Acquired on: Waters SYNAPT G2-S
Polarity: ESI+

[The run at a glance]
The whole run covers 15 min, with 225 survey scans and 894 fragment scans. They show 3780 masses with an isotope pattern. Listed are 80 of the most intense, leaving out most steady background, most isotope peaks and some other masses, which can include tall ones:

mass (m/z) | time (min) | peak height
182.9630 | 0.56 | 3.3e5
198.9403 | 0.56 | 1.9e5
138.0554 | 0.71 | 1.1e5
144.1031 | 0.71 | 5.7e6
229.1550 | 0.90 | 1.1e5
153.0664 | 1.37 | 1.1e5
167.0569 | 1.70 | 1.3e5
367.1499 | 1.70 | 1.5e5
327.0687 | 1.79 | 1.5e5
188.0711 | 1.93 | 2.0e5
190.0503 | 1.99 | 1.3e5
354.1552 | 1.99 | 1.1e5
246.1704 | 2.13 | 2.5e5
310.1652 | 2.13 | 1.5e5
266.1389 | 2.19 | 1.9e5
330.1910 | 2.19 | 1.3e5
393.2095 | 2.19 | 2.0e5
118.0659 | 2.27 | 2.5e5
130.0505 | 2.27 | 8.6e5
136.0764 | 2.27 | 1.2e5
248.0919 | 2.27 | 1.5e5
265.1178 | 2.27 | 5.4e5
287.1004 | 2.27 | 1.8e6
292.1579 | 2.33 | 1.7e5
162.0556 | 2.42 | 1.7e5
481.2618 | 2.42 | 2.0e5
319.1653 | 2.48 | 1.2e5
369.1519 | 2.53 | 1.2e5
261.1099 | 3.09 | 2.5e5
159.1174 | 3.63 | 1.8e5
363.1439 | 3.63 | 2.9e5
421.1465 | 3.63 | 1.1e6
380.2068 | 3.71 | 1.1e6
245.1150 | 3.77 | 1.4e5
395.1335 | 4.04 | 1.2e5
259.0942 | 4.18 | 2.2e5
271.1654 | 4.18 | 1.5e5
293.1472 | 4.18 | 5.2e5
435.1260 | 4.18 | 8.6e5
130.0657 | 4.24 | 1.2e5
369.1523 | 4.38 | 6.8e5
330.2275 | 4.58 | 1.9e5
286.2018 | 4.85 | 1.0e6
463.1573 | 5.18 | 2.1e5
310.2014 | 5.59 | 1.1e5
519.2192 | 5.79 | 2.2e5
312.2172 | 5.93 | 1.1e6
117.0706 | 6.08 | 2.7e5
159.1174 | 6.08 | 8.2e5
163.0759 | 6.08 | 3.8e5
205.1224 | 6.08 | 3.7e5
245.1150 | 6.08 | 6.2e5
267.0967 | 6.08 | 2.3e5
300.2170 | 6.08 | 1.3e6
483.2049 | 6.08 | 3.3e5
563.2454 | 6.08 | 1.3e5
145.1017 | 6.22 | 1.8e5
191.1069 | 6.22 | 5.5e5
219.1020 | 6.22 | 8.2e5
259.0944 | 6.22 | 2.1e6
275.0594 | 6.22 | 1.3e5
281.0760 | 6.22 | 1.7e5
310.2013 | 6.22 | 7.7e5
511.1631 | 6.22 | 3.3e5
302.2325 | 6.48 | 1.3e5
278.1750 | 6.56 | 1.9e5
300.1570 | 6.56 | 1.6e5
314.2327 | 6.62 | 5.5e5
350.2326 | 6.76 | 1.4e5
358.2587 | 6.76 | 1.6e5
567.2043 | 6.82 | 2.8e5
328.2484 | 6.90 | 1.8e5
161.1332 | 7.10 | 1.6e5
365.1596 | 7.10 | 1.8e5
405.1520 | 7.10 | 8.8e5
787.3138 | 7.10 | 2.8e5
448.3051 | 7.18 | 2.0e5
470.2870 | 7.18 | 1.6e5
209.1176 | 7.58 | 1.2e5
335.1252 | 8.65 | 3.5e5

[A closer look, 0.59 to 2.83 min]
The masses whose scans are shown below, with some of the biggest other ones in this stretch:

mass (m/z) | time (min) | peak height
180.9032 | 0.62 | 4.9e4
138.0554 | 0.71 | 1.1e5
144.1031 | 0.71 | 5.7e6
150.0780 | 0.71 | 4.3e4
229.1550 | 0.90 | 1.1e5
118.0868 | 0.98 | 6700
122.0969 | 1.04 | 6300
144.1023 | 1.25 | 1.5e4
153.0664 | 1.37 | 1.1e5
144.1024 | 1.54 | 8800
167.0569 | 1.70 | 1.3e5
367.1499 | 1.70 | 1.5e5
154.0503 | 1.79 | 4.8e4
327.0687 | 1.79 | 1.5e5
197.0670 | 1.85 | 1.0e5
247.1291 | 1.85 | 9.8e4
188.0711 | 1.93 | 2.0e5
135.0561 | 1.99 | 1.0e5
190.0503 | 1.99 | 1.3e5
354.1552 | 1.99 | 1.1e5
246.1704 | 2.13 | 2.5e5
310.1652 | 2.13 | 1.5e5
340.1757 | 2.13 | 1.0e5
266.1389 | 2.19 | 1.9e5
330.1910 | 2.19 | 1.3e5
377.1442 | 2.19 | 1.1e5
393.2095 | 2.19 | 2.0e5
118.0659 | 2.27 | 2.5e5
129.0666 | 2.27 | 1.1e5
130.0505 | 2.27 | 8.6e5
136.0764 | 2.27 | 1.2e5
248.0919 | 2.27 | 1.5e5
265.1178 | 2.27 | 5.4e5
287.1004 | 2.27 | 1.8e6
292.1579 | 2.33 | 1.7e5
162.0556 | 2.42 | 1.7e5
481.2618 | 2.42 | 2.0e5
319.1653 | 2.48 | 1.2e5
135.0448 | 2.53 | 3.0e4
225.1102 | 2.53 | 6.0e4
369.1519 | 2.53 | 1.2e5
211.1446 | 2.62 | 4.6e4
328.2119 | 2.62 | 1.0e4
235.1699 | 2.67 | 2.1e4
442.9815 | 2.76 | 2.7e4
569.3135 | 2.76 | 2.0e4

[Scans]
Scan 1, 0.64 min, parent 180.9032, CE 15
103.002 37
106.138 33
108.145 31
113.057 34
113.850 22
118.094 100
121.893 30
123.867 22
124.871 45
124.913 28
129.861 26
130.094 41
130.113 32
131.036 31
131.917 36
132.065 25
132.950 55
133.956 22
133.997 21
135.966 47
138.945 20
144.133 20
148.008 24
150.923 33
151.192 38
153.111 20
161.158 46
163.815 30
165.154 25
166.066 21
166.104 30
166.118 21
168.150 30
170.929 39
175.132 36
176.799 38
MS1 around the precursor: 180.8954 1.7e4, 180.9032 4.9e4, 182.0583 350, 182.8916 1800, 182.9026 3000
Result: Formula: undetermined. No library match.

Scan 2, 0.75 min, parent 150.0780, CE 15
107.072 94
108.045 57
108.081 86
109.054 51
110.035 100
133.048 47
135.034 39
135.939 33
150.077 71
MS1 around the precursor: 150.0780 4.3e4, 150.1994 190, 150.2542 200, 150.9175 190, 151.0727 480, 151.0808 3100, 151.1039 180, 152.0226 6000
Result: Best ion formula, uncertain: C6H8N5+. This scan alone may not settle the call. Some main peaks are unassigned, so the spectrum may be mixed.

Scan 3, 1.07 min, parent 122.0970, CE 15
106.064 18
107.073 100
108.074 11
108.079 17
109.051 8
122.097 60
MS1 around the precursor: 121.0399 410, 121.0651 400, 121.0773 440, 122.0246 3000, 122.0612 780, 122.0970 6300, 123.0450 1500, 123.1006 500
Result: Likely formula C8H11N ([M+H]+, ion C8H12N+). (p = 0.98).
Structure candidates for C8H11N [M+H]+, most likely first: N,N-Dimethylaniline, CN(C)c1ccccc1, p=30% | N,4-dimethylaniline, CNc1ccc(C)cc1, p=6% | N,3-dimethylaniline, CNc1cccc(C)c1, p=3% | N,2-dimethylaniline, CNc1ccccc1C, p=3% | none of these, p=58%
Peaks: 106.064 = C7H8N+ loss of CH4 | 122.097 = C8H12N+ precursor

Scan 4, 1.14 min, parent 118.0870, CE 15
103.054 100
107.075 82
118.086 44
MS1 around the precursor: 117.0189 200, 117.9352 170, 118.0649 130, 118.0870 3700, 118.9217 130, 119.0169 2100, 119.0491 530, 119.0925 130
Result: Best ion formula, uncertain: C5H12NO2+. This scan alone may not settle the call. Some main peaks are unassigned, so the spectrum may be mixed.

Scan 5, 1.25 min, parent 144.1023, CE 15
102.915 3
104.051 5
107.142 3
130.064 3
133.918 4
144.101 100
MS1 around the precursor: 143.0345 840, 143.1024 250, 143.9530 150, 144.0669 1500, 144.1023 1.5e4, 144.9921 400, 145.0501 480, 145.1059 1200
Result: Best ion formula, uncertain: C7H14NO2+. This scan alone may not settle the call.

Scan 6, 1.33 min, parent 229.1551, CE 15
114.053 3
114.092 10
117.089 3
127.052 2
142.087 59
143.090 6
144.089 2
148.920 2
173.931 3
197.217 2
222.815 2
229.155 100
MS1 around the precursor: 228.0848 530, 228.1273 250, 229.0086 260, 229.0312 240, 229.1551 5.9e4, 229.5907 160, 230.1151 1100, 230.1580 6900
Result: [M]+ of C11H21N2O3; best candidate, uncertain: Tmap, CC(C(=O)N1CCCC1C(=O)[O-])[N+](C)(C)C. This scan alone may not settle the call. (p = 0.63).
Structure candidates for C11H20N2O3 [M]+, most likely first: Tmap, CC(C(=O)N1CCCC1C(=O)[O-])[N+](C)(C)C, p=63% | none of these, p=37%
Peaks: 114.092 = C6H12NO+ | 142.087 = C7H12NO2+ loss of C4H9NO | 229.155 = C11H21N2O3+ precursor

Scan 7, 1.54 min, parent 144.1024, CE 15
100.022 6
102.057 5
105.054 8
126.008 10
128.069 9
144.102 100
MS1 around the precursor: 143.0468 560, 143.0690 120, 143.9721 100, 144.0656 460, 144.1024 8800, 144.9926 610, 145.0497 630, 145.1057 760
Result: Best ion formula, uncertain: C7H14NO2+.

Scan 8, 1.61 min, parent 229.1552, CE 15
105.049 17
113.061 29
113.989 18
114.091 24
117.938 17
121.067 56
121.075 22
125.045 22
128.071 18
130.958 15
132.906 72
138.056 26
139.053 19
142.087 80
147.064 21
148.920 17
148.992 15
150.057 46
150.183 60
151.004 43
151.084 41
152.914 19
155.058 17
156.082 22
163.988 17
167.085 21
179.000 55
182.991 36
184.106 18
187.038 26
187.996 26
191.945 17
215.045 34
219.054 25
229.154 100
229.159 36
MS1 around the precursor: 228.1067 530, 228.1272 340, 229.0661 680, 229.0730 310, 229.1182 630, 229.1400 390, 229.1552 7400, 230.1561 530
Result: Ion formula C11H21N2O3+; adduct and structure open. This scan alone may not settle the call. Some main peaks are unassigned, so the spectrum may be mixed.

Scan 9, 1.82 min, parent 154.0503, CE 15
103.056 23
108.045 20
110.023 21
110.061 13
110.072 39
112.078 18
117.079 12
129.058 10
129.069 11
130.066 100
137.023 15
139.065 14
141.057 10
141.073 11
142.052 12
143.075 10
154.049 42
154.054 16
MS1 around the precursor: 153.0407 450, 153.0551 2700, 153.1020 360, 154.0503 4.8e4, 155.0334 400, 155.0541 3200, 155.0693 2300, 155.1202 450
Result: Best ion formula, uncertain: C7H8NO3+. Some main peaks are unassigned, so the spectrum may be mixed.

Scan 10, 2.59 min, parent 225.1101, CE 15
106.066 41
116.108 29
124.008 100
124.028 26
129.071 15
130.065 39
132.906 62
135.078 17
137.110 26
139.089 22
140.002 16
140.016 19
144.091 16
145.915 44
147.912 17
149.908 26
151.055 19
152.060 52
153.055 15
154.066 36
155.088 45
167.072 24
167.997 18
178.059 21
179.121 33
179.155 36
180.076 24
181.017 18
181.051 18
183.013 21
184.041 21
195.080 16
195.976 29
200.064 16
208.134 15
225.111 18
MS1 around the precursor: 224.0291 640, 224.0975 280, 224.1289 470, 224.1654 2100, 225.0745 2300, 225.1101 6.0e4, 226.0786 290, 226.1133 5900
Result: Best ion formula, uncertain: C10H18NaO4+. The call may need more than this one scan. Some main peaks are unassigned, so the spectrum may be mixed.

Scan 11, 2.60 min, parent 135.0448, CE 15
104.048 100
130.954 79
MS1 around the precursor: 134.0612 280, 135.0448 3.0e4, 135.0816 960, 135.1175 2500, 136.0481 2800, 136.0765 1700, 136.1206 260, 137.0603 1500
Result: Best ion formula, uncertain: C8H7O2+. This scan alone may not settle the call. Some main peaks are unassigned, so the spectrum may be mixed.

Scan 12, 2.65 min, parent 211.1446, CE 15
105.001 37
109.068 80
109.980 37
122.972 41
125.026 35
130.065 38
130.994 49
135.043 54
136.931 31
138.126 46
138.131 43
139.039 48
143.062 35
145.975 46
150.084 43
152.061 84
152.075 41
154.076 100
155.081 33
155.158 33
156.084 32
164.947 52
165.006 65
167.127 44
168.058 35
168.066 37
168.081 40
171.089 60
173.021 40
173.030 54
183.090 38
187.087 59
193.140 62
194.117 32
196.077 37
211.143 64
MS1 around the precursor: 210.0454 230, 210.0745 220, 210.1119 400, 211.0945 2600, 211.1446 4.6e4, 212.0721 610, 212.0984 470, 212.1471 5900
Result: Ion formula C11H19N2O2+; adduct and structure open. This scan alone may not settle the call. Some main peaks are unassigned, so the spectrum may be mixed.

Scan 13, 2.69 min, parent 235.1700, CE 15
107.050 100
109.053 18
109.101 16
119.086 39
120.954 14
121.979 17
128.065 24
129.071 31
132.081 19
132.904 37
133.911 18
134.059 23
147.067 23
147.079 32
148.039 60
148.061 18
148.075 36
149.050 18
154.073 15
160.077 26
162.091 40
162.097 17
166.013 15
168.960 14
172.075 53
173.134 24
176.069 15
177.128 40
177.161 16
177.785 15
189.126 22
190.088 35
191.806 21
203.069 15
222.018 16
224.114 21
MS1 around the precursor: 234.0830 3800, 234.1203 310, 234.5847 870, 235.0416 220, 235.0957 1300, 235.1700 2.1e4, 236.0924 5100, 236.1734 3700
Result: Best ion formula, uncertain: C15H23O2+. Some main peaks are unassigned, so the spectrum may be mixed.

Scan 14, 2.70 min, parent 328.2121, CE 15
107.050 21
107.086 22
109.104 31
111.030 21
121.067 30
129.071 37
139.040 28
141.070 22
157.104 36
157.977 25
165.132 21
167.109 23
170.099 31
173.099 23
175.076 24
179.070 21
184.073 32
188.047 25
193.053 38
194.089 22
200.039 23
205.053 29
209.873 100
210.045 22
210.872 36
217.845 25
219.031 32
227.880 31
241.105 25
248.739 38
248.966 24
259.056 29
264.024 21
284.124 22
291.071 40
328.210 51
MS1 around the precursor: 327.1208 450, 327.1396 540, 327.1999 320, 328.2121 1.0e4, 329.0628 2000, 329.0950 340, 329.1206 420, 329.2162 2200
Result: By mass alone: 129.071 C10H9+, 107.086 C8H11+, 107.050 C7H7O+. Formula: undetermined. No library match.

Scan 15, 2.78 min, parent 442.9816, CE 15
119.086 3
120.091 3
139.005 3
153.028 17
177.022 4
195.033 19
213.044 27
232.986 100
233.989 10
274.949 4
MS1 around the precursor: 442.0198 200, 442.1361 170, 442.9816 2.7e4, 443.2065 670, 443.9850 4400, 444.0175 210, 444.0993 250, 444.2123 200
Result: Likely inorganic or metal-containing ion. (p = 0.80)

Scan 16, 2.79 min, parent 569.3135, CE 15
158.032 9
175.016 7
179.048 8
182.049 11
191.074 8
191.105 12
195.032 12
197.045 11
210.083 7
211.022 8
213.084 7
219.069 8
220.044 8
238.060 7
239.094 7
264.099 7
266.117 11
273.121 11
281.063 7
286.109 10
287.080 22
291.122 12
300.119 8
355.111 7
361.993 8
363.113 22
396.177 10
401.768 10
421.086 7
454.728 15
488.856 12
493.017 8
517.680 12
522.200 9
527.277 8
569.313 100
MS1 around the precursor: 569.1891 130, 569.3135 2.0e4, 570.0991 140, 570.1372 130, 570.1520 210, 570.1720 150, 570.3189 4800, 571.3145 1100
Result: Best ion formula, uncertain: C24H50NaO13+. This ion alone may not settle the call.

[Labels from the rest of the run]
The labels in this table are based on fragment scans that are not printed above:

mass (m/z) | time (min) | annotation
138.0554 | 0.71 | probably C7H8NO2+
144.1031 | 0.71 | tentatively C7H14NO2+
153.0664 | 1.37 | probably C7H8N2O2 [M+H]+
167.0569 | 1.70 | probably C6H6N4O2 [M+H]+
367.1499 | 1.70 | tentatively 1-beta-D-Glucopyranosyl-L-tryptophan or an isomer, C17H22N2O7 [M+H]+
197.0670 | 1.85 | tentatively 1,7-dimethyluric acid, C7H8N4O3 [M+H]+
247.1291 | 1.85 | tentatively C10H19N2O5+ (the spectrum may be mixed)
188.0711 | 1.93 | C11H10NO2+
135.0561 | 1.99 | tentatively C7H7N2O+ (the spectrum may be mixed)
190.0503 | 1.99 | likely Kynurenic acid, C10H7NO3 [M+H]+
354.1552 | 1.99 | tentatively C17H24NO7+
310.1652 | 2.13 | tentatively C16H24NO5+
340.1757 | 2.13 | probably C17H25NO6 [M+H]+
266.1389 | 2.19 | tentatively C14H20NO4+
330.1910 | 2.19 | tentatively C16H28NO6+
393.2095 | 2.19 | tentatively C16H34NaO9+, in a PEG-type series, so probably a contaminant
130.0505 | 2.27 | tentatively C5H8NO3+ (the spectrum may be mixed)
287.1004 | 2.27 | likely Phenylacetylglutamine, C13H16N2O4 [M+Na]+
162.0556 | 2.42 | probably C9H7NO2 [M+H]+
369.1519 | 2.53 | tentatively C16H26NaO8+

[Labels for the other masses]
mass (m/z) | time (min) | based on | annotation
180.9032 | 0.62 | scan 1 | no label
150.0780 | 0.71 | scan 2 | tentatively C6H8N5+ (the spectrum may be mixed)
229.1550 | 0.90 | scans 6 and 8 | tentatively Tmap, C11H21N2O3 [M]+
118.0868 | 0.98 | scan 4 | tentatively C5H12NO2+ (the spectrum may be mixed)
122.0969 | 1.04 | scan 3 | probably C8H11N [M+H]+
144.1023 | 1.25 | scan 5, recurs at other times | tentatively C7H14NO2+ (perhaps background, or a peak's tail)
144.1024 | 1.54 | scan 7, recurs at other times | tentatively C7H14NO2+ (perhaps background, or a peak's tail)
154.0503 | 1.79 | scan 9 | tentatively C7H8NO3+ (the spectrum may be mixed)
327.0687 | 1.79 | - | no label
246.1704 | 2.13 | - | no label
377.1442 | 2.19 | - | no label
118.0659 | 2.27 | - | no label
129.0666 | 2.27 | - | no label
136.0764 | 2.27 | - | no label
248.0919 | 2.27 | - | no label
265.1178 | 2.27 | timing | probably [M+H]+ of the molecule that gives 287.1004 (likely Phenylacetylglutamine)
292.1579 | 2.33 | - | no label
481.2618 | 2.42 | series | likely an ethoxylated polymer, one of a series 44.026 Da apart in neutral mass
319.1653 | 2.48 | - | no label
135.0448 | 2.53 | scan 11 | tentatively C8H7O2+ (the spectrum may be mixed)
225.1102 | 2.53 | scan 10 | tentatively C10H18NaO4+ (the spectrum may be mixed)
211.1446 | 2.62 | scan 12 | probably C11H19N2O2+ (the spectrum may be mixed)
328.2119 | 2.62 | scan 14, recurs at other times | no label (perhaps background, or a peak's tail)
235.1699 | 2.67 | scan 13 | tentatively C15H23O2+ (the spectrum may be mixed)
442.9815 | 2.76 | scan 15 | probably an inorganic or metal-containing ion
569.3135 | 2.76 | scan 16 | tentatively C24H50NaO13+, in a PEG-type series, so probably a contaminant

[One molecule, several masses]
- At 2.27 min, 2 masses probably come from one molecule, likely Phenylacetylglutamine (C13H16N2O4): 287.1004 [M+Na]+ and 265.1178 [M+H]+.